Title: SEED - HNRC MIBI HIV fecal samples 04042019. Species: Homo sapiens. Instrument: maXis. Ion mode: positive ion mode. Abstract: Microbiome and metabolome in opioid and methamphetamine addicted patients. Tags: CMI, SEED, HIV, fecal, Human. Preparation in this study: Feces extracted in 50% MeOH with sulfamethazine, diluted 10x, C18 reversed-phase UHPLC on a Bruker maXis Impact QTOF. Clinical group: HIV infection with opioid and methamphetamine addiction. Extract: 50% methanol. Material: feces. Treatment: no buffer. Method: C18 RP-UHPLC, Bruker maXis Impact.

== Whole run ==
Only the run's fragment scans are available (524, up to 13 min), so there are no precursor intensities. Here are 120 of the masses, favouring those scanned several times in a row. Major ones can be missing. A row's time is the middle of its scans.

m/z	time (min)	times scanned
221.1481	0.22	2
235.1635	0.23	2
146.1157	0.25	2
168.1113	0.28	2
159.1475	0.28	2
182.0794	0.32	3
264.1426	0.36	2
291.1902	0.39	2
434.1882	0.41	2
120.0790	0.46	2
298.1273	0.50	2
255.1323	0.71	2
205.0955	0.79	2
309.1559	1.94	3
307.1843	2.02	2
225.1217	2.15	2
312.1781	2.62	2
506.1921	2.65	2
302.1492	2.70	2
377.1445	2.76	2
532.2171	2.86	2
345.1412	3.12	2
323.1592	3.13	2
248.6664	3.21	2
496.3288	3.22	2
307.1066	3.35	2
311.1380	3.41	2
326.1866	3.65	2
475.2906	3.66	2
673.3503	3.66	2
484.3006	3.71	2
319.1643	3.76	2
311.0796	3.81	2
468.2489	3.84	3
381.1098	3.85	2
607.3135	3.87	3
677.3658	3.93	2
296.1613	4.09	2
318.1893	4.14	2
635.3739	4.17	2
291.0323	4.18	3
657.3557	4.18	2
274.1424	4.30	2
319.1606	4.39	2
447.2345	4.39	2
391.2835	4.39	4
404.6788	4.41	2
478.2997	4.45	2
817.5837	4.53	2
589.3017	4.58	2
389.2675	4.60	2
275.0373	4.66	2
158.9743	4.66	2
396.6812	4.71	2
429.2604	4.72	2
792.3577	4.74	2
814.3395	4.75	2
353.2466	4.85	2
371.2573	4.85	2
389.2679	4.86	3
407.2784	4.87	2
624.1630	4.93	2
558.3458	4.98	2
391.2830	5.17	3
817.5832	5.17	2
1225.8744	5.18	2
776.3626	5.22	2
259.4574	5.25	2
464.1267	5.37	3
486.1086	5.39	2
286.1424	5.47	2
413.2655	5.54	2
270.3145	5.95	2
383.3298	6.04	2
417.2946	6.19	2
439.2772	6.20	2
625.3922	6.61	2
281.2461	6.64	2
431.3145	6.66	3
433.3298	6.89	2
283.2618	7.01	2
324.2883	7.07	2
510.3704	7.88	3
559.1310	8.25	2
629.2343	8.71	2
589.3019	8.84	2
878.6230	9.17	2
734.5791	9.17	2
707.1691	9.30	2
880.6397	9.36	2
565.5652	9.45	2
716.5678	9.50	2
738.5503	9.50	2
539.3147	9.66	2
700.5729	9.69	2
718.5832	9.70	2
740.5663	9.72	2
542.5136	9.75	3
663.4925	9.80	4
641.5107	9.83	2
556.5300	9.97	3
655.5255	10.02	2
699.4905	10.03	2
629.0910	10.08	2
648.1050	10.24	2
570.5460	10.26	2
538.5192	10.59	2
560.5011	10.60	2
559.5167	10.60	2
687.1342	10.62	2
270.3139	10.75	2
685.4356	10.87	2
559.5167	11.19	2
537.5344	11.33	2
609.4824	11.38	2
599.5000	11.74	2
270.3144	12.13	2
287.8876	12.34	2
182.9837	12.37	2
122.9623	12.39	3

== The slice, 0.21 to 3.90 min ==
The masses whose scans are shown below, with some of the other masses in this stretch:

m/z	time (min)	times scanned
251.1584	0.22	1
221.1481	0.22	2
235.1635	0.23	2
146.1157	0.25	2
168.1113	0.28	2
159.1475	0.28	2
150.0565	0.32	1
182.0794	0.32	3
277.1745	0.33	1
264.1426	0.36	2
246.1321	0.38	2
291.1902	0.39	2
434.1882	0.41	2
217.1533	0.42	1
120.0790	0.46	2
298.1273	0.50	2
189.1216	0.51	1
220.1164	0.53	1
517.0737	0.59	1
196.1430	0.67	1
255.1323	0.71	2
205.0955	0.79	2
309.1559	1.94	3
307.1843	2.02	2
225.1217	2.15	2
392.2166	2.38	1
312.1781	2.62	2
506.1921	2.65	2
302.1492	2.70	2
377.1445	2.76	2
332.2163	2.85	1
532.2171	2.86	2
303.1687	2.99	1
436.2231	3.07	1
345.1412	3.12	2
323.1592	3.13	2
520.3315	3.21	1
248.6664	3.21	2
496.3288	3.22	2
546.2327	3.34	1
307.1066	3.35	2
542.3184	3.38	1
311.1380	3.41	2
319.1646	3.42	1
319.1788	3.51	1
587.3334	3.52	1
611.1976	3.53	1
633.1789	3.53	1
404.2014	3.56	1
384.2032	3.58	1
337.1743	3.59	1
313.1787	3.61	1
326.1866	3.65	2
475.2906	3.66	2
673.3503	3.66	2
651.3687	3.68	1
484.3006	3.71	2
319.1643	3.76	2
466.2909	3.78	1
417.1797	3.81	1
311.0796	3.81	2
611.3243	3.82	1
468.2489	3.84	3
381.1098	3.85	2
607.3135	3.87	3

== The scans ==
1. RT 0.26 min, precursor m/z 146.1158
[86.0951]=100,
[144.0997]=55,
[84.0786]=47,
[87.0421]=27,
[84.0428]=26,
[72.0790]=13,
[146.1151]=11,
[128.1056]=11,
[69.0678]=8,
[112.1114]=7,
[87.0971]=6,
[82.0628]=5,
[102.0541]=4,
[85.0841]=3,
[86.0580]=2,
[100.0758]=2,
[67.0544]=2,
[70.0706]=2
Composition C7H16NO2+; not identified further.
Peak formulas, by exact mass: 72.0790 C4H10N+ (C3H6O2 lost); 84.0428 C4H6NO+; 86.0951 C5H12N+ (C2H4O2 lost); 87.0421 C4H7O2+ (C3H9N lost); 128.1056 C7H14NO+ (H2O lost); 146.1151 precursor

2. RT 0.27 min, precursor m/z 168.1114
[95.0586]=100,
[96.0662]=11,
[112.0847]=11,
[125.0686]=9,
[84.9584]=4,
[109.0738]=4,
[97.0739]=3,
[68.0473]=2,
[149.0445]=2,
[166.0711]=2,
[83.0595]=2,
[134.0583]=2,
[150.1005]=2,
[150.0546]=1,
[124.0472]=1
Ion C8H14N3O+, likely [M+H]+ of C8H13N3O; structure open.
Peak formulas, by exact mass: 95.0586 C5H7N2+ (C3H7NO lost); 112.0847 C5H10N3+ (C3H4O lost); 125.0686 C6H9N2O+ (C2H5N lost)

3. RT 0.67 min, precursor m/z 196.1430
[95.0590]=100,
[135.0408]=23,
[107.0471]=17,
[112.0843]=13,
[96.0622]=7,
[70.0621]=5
Ion C10H18N3O+, likely [M+H]+ of C10H17N3O; structure open.
Peak formulas, by exact mass: 95.0590 C5H7N2+

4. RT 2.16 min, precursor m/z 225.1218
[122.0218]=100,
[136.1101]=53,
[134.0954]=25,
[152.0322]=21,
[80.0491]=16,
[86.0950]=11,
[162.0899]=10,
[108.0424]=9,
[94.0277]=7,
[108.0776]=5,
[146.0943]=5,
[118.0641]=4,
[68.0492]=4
Ion C11H17N2O3+, likely [M+H]+ of C11H16N2O3; structure open.
Candidates for C11H16N2O3 [M+H]+, with the chance of each: NCCCCCn1c(C=O)ccc1C(=O)O (in silico), p=0.17; other, p=0.83
Peak formulas, by exact mass: 80.0491 C5H6N+; 86.0950 C5H12N+; 94.0277 C5H4NO+; 108.0424 C6H6NO+; 118.0641 C8H8N+; 122.0218 C6H4NO2+; 134.0954 C9H12N+ (C2H5NO3 lost); 136.1101 C9H14N+ (C2H3NO3 lost); 146.0943 C10H12N+ (CH5NO3 lost); 152.0322 C7H6NO3+ (C4H11N lost); 162.0899 C10H12NO+ (CH5NO2 lost)

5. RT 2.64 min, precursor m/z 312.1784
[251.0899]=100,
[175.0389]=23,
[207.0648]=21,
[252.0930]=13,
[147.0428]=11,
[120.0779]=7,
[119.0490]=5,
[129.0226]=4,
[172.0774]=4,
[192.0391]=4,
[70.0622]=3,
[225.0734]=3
Tentative composition C16H26NO5+. A better scan would help confirm this. Much of the strong signal is not assigned to this ion.

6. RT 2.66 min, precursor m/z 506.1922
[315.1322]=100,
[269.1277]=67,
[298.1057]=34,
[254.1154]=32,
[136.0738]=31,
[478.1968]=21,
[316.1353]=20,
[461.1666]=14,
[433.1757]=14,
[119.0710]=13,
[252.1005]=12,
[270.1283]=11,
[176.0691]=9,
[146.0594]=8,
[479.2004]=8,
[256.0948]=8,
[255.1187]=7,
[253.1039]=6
Ion C27H28N3O7+, likely [M+H]+ of C27H27N3O7; structure open. Likely class: Carboxylic acids and derivatives.
Candidates for C27H27N3O7 [M+H]+, with the chance of each: NC1Cc2ccc(O)c(c2)Oc2ccc(cc2)CC(C(=O)O)NC(=O)C(Cc2ccc(O)cc2)NC1=O (in silico), p=0.14; NC1Cc2ccc(cc2)Oc2cc(ccc2O)CC(C(=O)O)N=C(O)C(Cc2ccc(O)cc2)N=C1O (in silico), p=0.03; other, p=0.83
Peak formulas, by exact mass: 119.0710 C8H9N+•; 136.0738 C8H10NO+; 146.0594 C9H8NO+; 176.0691 C10H10NO2+; 252.1005 C16H14NO2+; 254.1154 C16H16NO2+; 256.0948 C15H14NO3+; 269.1277 C16H17N2O2+; 298.1057 C17H16NO4+; 315.1322 C17H19N2O4+; 461.1666 C26H25N2O6+ (CH3NO lost)

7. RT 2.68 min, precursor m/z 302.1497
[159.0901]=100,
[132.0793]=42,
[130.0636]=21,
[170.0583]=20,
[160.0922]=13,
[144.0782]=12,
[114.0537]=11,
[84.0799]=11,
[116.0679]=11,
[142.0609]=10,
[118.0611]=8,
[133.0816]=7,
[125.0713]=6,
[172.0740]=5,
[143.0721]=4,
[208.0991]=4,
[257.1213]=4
Likely trp-pro, NC(Cc1c[nH]c2ccccc12)C(=O)N1CCCC1C(=O)O or a close isomer (C16H19N3O3, [M+H]+). Likely class: Carboxylic acids and derivatives.
Peak formulas, by exact mass: 84.0799 C5H10N+; 114.0537 C5H8NO2+; 130.0636 C9H8N+; 132.0793 C9H10N+; 159.0901 C10H11N2+; 170.0583 C11H8NO+; 172.0740 C11H10NO+

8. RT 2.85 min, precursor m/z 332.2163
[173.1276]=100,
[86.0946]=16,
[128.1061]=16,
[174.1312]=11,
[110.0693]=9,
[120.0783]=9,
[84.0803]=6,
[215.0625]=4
Ion C15H30N3O5+, likely [M+H]+ of C15H29N3O5; structure open. Likely class: Carboxylic acids and derivatives.
Peak formulas, by exact mass: 84.0803 C5H10N+; 86.0946 C5H12N+; 110.0693 C5H8N3+; 128.1061 C7H14NO+; 173.1276 C8H17N2O2+

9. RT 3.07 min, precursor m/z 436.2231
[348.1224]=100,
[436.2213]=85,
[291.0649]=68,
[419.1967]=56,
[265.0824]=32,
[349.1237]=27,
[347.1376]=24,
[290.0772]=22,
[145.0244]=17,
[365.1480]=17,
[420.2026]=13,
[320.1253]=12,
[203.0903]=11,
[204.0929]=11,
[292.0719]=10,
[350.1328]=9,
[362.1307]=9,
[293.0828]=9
Ion C25H30N3O4+, likely [M+H]+ of C25H29N3O4; structure open.
Candidates for C25H29N3O4 [M+H]+, with the chance of each: Cadabicine, O=C1C=Cc2ccc(O)c(c2)Oc2ccc(cc2)C=CC(=O)NCCCNCCCCN1, p=0.28; O=C1C=Cc2ccc(cc2)Oc2cc(ccc2O)C=CC(=O)NCCCNCCCCN1 (in silico), p=0.08; other, p=0.64
Peak formulas, by exact mass: 204.0929 C16H12+•; 265.0824 C17H13O3+; 290.0772 C18H12NO3+; 292.0719 C18H12O4+•; 320.1253 C20H18NO3+; 347.1376 C21H19N2O3+ (C4H11NO lost); 348.1224 C21H18NO4+ (C4H12N2 lost); 350.1328 C21H20NO4+ (C4H10N2 lost); 365.1480 C21H21N2O4+ (C4H9N lost); 436.2213 precursor

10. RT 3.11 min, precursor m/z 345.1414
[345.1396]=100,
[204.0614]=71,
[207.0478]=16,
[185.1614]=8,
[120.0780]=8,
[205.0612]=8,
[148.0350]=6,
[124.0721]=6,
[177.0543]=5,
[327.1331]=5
Tentative composition C18H21N2O5+. A better scan would help confirm this.

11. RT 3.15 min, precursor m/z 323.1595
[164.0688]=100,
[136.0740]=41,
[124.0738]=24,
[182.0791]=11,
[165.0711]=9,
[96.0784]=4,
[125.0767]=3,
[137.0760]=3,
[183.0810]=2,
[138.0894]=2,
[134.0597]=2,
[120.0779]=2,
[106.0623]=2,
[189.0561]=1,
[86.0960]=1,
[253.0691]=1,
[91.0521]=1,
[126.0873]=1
Tentative composition C16H23N2O5+.
Peak formulas, by exact mass: 124.0738 C7H10NO+; 136.0740 C8H10NO+; 164.0688 C9H10NO2+; 182.0791 C9H12NO3+

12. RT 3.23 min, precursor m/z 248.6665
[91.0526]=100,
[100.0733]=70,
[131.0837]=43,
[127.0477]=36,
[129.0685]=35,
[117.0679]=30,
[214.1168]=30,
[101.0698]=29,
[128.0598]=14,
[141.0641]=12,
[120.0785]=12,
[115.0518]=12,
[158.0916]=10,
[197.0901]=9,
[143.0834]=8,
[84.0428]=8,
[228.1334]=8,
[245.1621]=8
Unassigned.

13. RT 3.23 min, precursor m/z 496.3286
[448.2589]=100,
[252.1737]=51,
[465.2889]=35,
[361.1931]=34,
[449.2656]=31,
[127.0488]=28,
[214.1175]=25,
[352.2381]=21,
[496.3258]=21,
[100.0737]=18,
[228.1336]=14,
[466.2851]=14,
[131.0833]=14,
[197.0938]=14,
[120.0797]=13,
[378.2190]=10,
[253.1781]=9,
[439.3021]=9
Tentative composition C28H42N5O3+. Likely class: Carboxylic acids and derivatives.
Peak formulas, by exact mass: 120.0797 C8H10N+; 127.0488 C5H7N2O2+; 131.0833 C10H11+; 197.0938 C14H13O+; 214.1175 C9H16N3O3+; 228.1336 C10H18N3O3+; 252.1737 C18H22N+; 352.2381 C24H32O2+•; 439.3021 C26H39N4O2+ (C2H3NO lost); 449.2656 C27H35N3O3+•; 496.3258 precursor

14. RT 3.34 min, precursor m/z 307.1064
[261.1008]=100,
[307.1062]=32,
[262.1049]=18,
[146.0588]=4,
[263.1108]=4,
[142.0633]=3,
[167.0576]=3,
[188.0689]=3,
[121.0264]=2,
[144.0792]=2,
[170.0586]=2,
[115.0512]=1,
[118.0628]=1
Ion C18H15N2O3+, likely [M+H]+ of C18H14N2O3; structure open.
Peak formulas, by exact mass: 146.0588 C9H8NO+; 261.1008 C17H13N2O+ (CH2O2 lost); 307.1062 precursor

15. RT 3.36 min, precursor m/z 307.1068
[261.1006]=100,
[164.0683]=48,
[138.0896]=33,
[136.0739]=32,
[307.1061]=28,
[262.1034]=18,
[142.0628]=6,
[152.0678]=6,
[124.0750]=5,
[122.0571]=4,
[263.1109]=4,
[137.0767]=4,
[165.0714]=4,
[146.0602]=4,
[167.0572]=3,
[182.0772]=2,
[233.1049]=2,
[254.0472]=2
Ion C18H15N2O3+, likely [M+H]+ of C18H14N2O3; structure open.
Peak formulas, by exact mass: 136.0739 C8H10NO+; 142.0628 C10H8N+; 164.0683 C9H10NO2+; 261.1006 C17H13N2O+ (CH2O2 lost); 307.1061 precursor

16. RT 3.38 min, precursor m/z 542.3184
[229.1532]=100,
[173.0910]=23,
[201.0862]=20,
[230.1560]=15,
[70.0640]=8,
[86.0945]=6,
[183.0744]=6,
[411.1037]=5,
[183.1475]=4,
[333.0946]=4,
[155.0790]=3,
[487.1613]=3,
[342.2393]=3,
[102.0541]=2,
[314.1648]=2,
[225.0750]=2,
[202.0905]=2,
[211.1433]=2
Ion C25H44N5O8+, likely [M+H]+ of C25H43N5O8; structure open. Likely class: Polypeptides.
Peak formulas, by exact mass: 70.0640 C4H8N+; 86.0945 C5H12N+; 173.0910 C7H13N2O3+; 183.0744 C8H11N2O3+; 201.0862 C8H13N2O4+; 229.1532 C11H21N2O3+

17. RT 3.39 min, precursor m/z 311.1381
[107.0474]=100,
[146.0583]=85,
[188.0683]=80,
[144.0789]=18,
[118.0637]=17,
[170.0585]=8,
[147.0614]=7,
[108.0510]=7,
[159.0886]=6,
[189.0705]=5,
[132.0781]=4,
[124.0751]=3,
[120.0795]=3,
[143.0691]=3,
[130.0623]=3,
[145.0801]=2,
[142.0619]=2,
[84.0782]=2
Level 3: C18H18N2O3 | [M+H]+ | c1(CNC(Cc2c[nH]c3ccccc23)C(=O)O)ccccc1O or isomer.
Peak formulas, by exact mass: 107.0474 C7H7O+; 118.0637 C8H8N+; 144.0789 C10H10N+; 146.0583 C9H8NO+; 170.0585 C11H8NO+; 188.0683 C11H10NO2+

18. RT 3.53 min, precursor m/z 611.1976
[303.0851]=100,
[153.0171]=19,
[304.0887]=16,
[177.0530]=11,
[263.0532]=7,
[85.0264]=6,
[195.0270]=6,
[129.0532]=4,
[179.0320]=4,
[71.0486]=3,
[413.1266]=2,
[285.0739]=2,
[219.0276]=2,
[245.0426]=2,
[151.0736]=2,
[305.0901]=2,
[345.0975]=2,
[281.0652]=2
Tentatively Hesperidin, COc1ccc(C2CC(=O)c3c(O)cc(OC4OC(COC5OC(C)C(O)C(O)C5O)C(O)C(O)C4O)cc3O2)cc1O or a related isomer (C28H34O15, [M+H]+). Likely class: Flavonoids.
Peak formulas, by exact mass: 85.0264 C4H5O2+; 129.0532 C6H9O3+; 153.0171 C7H5O4+; 177.0530 C10H9O3+; 179.0320 C9H7O4+; 195.0270 C9H7O5+; 263.0532 C13H11O6+; 303.0851 C16H15O6+

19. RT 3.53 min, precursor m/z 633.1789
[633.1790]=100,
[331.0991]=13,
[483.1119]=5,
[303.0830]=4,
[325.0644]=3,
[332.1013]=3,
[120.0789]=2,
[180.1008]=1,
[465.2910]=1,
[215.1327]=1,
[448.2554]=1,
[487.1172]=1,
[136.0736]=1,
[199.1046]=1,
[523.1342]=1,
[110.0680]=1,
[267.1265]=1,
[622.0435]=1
Appears at about the same time as scan 18, and the two masses fit one molecule, C28H34O15, as [M+H]+ there and [M+Na]+ here. Without that clue: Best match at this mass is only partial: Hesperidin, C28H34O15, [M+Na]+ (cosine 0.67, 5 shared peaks).

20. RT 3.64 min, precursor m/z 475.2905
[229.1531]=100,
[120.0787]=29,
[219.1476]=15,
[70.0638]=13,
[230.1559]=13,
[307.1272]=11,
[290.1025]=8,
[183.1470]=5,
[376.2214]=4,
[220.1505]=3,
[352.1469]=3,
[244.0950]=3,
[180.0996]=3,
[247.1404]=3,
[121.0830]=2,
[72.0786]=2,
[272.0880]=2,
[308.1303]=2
Ion C25H39N4O5+, likely [M+H]+ of C25H38N4O5; structure open.
Candidates for C25H38N4O5 [M+H]+, with the chance of each: CCC(C)C(NC(=O)C1CCCN1C(=O)C(Cc1ccccc1)NC(=O)C(N)C(C)C)C(=O)O (in silico), p=0.12; CC(C)CC(NC(=O)C1CCCN1C(=O)C(Cc1ccccc1)NC(=O)C(N)C(C)C)C(=O)O (in silico), p=0.05; other, p=0.83
Peak formulas, by exact mass: 70.0638 C4H8N+; 120.0787 C8H10N+; 183.1470 C10H19N2O+; 219.1476 C13H19N2O+; 229.1531 C11H21N2O3+; 307.1272 C15H19N2O5+

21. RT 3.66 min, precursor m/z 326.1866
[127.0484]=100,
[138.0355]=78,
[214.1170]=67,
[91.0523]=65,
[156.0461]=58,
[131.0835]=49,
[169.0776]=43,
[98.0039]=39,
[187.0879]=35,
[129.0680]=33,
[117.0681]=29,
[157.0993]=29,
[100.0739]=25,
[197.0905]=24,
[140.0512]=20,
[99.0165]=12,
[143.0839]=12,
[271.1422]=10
Low-mass fragments fit 157.0993 C12H13+, 143.0839 C11H11+.

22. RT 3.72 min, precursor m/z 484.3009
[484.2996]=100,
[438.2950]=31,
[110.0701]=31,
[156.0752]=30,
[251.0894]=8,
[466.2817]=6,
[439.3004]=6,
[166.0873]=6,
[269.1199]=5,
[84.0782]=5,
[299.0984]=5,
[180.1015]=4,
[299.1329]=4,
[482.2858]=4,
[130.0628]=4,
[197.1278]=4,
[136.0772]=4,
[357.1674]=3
Ion C24H42N3O7+, likely [M+H]+ of C24H41N3O7; structure open. Likely class: Carboxylic acids and derivatives. A better scan would help confirm this.
Peak formulas, by exact mass: 110.0701 C5H8N3+; 130.0628 C9H8N+; 156.0752 C6H10N3O2+; 180.1015 C10H14NO2+; 197.1278 C10H17N2O2+; 251.0894 C13H15O5+; 299.0984 C13H17NO7+•; 299.1329 C14H21NO6+•; 438.2950 C23H40N3O5+ (CH2O2 lost); 484.2996 precursor

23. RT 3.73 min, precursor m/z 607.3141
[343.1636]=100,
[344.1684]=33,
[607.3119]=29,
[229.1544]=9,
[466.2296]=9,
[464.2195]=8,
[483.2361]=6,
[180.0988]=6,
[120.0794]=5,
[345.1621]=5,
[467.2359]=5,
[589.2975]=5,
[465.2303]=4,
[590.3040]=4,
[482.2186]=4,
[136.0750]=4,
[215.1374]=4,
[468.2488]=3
Ion C33H43N4O7+, likely [M+H]+ of C33H42N4O7; structure open. Likely class: Tetrapyrroles and derivatives.
Peak formulas, by exact mass: 120.0794 C8H10N+; 345.1621 C15H25N2O7+; 464.2195 C31H30NO3+; 465.2303 C22H33N4O7+; 466.2296 C26H32N3O5+; 467.2359 C28H35O6+; 589.2975 C33H41N4O6+ (H2O lost); 607.3119 precursor

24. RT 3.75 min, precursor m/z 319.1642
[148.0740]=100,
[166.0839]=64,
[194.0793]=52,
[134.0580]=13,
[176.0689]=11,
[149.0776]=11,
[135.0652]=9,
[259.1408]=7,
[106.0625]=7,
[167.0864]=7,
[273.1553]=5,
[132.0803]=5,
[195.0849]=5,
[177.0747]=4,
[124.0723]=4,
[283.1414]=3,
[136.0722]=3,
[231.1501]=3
Ion C17H23N2O4+, likely [M+H]+ of C17H22N2O4; structure open.
Peak formulas, by exact mass: 132.0803 C9H10N+; 134.0580 C8H8NO+; 148.0740 C9H10NO+; 166.0839 C9H12NO2+; 176.0689 C10H10NO2+; 194.0793 C10H12NO3+; 259.1408 C15H19N2O2+ (C2H4O2 lost); 273.1553 C16H21N2O2+ (CH2O2 lost)

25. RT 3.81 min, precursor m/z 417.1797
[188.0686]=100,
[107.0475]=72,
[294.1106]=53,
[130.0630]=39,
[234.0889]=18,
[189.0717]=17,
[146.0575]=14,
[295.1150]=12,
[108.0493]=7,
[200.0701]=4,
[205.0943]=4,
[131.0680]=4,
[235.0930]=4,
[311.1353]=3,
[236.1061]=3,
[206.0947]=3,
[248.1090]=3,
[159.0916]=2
Ion C25H25N2O4+, likely [M+H]+ of C25H24N2O4; structure open.
Peak formulas, by exact mass: 107.0475 C7H7O+; 130.0630 C9H8N+; 146.0575 C9H8NO+; 188.0686 C11H10NO2+; 200.0701 C12H10NO2+; 205.0943 C11H13N2O2+; 234.0889 C16H12NO+; 294.1106 C18H16NO3+

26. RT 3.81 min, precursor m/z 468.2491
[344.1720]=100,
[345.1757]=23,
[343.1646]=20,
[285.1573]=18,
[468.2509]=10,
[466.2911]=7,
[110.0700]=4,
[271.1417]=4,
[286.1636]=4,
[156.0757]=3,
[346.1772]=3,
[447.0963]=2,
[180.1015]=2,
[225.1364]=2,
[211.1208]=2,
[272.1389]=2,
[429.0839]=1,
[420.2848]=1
Tentative composition C26H34N3O5+. A better scan would help confirm this.
Peak formulas, by exact mass: 110.0700 C5H8N3+; 271.1417 C16H19N2O2+; 285.1573 C17H21N2O2+

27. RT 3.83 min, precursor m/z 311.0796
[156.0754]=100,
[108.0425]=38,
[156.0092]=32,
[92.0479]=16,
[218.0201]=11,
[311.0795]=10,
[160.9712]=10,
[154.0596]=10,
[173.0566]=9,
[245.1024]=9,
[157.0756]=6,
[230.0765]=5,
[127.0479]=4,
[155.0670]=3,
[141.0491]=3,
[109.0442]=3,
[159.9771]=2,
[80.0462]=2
Likely Sulfadimethoxine, COc1cc(NS(=O)(=O)c2ccc(N)cc2)nc(OC)n1 (C12H14N4O4S, [M+H]+). Likely class: Benzene and substituted derivatives.
Candidates for C12H14N4O4S [M+H]+, with the chance of each: Sulfadimethoxine, COc1cc(NS(=O)(=O)c2ccc(N)cc2)nc(OC)n1, p=0.78; sulphamoprine, COc1cc(OC)nc(NS(=O)(=O)c2ccc(N)cc2)n1, p=0.09; Sulfadoxine, COc1ncnc(NS(=O)(=O)c2ccc(N)cc2)c1OC, p=0.05; other, p=0.08
Peak formulas, by exact mass: 92.0479 C6H6N+ (*c1ccc(N)cc1); 108.0425 C6H6NO+; 154.0596 C6H8N3O2+ (*Nc1cc(OC)nc(OC)n1); 156.0092 C6H6NO2S+ (*S(=O)(=O)c1ccc(N)cc1); 156.0754 C6H10N3O2+ (*Nc1cc(OC)nc(OC)n1); 157.0756 C10H9N2+; 218.0201 C6H8N3O4S+ (*S(=O)(=O)Nc1cc(OC)nc(OC)n1); 245.1024 C12H13N4O2+ (H2O2S lost); 311.0795 precursor

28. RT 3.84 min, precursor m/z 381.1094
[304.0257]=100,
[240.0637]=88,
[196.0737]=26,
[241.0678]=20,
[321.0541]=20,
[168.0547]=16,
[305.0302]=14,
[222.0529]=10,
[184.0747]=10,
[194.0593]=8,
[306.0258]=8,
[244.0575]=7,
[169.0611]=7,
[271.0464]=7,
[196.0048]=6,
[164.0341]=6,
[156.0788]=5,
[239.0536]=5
Ion C17H21N2O6S+, likely [M+H]+ of C17H20N2O6S; structure open. Likely class: Benzene and substituted derivatives.
Candidates for C17H20N2O6S [M+H]+, with the chance of each: 3-(3-hydroxybutylamino)-4-phenoxy-5-sulfamoylbenzoic acid, CC(O)CCNc1cc(C(=O)O)cc(S(N)(=O)=O)c1Oc1ccccc1, p=0.31; other, p=0.69
Peak formulas, by exact mass: 156.0788 C11H10N+; 184.0747 C12H10NO+; 194.0593 C13H8NO+; 196.0048 C8H6NO3S+; 196.0737 C13H10NO+; 222.0529 C14H8NO2+; 239.0536 C11H11O6+; 240.0637 C14H10NO3+; 244.0575 C13H10NO4+; 304.0257 C14H10NO5S+

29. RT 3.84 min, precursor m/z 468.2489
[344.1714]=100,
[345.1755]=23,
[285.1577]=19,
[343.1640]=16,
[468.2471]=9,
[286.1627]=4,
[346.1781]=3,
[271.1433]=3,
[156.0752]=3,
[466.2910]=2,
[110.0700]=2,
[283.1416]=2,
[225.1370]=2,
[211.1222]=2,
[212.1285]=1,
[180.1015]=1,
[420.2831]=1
Formula candidates: C26H34N3O5+, score 0.32.

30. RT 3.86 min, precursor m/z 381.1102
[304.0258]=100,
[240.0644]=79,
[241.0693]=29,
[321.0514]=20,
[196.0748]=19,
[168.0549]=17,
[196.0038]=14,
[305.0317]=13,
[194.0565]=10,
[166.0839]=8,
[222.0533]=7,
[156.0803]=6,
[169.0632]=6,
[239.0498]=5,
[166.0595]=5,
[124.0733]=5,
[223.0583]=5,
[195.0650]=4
Ion C17H21N2O6S+, likely [M+H]+ of C17H20N2O6S; structure open. Likely class: Benzene and substituted derivatives.
Candidates for C17H20N2O6S [M+H]+, with the chance of each: 3-(3-hydroxybutylamino)-4-phenoxy-5-sulfamoylbenzoic acid, CC(O)CCNc1cc(C(=O)O)cc(S(N)(=O)=O)c1Oc1ccccc1, p=0.31; other, p=0.69
Peak formulas, by exact mass: 124.0733 C7H10NO+; 156.0803 C11H10N+; 166.0839 C9H12NO2+; 196.0038 C8H6NO3S+; 196.0748 C13H10NO+; 222.0533 C14H8NO2+; 223.0583 C11H11O5+; 239.0498 C15H11OS+; 240.0644 C14H10NO3+; 304.0258 C14H10NO5S+; 321.0514 C14H13N2O5S+ (C3H8O lost)

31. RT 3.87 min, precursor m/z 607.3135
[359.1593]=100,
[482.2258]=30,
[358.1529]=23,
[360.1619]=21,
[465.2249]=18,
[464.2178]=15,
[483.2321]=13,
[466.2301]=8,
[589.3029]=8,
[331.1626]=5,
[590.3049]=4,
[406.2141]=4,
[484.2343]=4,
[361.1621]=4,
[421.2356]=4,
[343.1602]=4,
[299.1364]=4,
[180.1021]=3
Ion C33H43N4O7+, likely [M+H]+ of C33H42N4O7; structure open. Likely class: Tetrapyrroles and derivatives.
Peak formulas, by exact mass: 331.1626 C18H23N2O4+; 358.1529 C22H20N3O2+; 464.2178 C31H30NO3+; 465.2249 C28H33O6+

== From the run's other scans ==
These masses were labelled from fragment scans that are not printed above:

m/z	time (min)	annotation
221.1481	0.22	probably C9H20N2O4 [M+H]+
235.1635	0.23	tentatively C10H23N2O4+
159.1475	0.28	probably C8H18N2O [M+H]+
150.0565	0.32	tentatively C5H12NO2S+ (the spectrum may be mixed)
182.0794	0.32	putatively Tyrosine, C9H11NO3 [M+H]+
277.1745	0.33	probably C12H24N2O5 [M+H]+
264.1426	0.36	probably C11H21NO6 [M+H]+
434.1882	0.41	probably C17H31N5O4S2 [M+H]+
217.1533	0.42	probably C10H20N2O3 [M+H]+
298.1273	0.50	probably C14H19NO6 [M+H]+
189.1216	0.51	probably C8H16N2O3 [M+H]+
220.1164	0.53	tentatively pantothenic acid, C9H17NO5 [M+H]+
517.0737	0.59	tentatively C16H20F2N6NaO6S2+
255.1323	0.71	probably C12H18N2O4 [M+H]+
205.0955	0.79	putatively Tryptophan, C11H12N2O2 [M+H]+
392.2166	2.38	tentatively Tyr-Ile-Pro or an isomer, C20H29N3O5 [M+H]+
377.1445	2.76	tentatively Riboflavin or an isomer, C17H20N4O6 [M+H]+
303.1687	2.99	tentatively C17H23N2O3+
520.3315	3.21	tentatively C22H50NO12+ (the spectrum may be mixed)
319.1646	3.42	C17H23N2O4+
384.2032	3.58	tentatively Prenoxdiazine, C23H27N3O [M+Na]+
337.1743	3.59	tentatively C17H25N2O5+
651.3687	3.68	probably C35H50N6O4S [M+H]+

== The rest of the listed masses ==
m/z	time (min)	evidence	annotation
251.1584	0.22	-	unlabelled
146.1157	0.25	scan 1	C7H16NO2+
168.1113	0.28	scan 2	probably C8H13N3O [M+H]+
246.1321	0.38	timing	probably [M+H-H2O]+ of the molecule that gives 264.1426 (C11H21NO6)
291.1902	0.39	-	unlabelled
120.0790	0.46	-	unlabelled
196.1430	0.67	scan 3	probably C10H17N3O [M+H]+
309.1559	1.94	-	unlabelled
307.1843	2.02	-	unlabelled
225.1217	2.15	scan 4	probably C11H16N2O3 [M+H]+
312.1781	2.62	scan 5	tentatively C16H26NO5+ (the spectrum may be mixed)
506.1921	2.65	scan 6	probably C27H27N3O7 [M+H]+
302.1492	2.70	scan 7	likely trp-pro or an isomer, C16H19N3O3 [M+H]+
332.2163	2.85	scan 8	probably C15H29N3O5 [M+H]+
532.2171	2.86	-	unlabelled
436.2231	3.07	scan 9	probably C25H29N3O4 [M+H]+
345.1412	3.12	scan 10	tentatively C18H21N2O5+
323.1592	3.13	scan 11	tentatively C16H23N2O5+
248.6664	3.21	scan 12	unlabelled
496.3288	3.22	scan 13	tentatively C28H42N5O3+
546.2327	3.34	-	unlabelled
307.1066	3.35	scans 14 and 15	probably C18H14N2O3 [M+H]+
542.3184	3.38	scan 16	probably C25H43N5O8 [M+H]+
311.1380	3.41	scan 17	tentatively O=C(O)C(Cc1c[nH]c2ccccc12)NCc1ccccc1O or an isomer, C18H18N2O3 [M+H]+
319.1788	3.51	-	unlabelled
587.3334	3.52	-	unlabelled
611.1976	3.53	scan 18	tentatively Hesperidin or an isomer, C28H34O15 [M+H]+
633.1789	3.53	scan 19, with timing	probably [M+Na]+ of the molecule that gives 611.1976 (tentatively Hesperidin or an isomer)
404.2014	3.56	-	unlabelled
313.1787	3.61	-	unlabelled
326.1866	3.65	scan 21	unlabelled
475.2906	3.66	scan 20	probably C25H38N4O5 [M+H]+
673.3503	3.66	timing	probably [M+Na]+ of the molecule that gives 651.3687 (C35H50N6O4S)
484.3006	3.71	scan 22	probably C24H41N3O7 [M+H]+
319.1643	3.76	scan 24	probably C17H22N2O4 [M+H]+
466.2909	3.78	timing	probably [M+H-H2O]+ of the molecule that gives 484.3006 (C24H41N3O7)
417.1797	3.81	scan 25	probably C25H24N2O4 [M+H]+
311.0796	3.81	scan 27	likely Sulfadimethoxine, C12H14N4O4S [M+H]+, often an added standard
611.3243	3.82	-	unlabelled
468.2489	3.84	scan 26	tentatively C26H34N3O5+
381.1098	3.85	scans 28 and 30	probably C17H20N2O6S [M+H]+
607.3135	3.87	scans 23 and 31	probably C33H42N4O7 [M+H]+

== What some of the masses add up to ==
- At 0.36 min, 2 masses probably come from one molecule, C11H21NO6: 264.1426 [M+H]+ and 246.1321 [M+H-H2O]+.
- At 3.53 min, 2 masses probably come from one molecule, tentatively Hesperidin or an isomer (C28H34O15): 611.1976 [M+H]+ and 633.1789 [M+Na]+.
- At 3.68 min, 2 masses probably come from one molecule, C35H50N6O4S: 651.3687 [M+H]+ and 673.3503 [M+Na]+.
- At 3.71 min, 2 masses probably come from one molecule, C24H41N3O7: 484.3006 [M+H]+ and 466.2909 [M+H-H2O]+.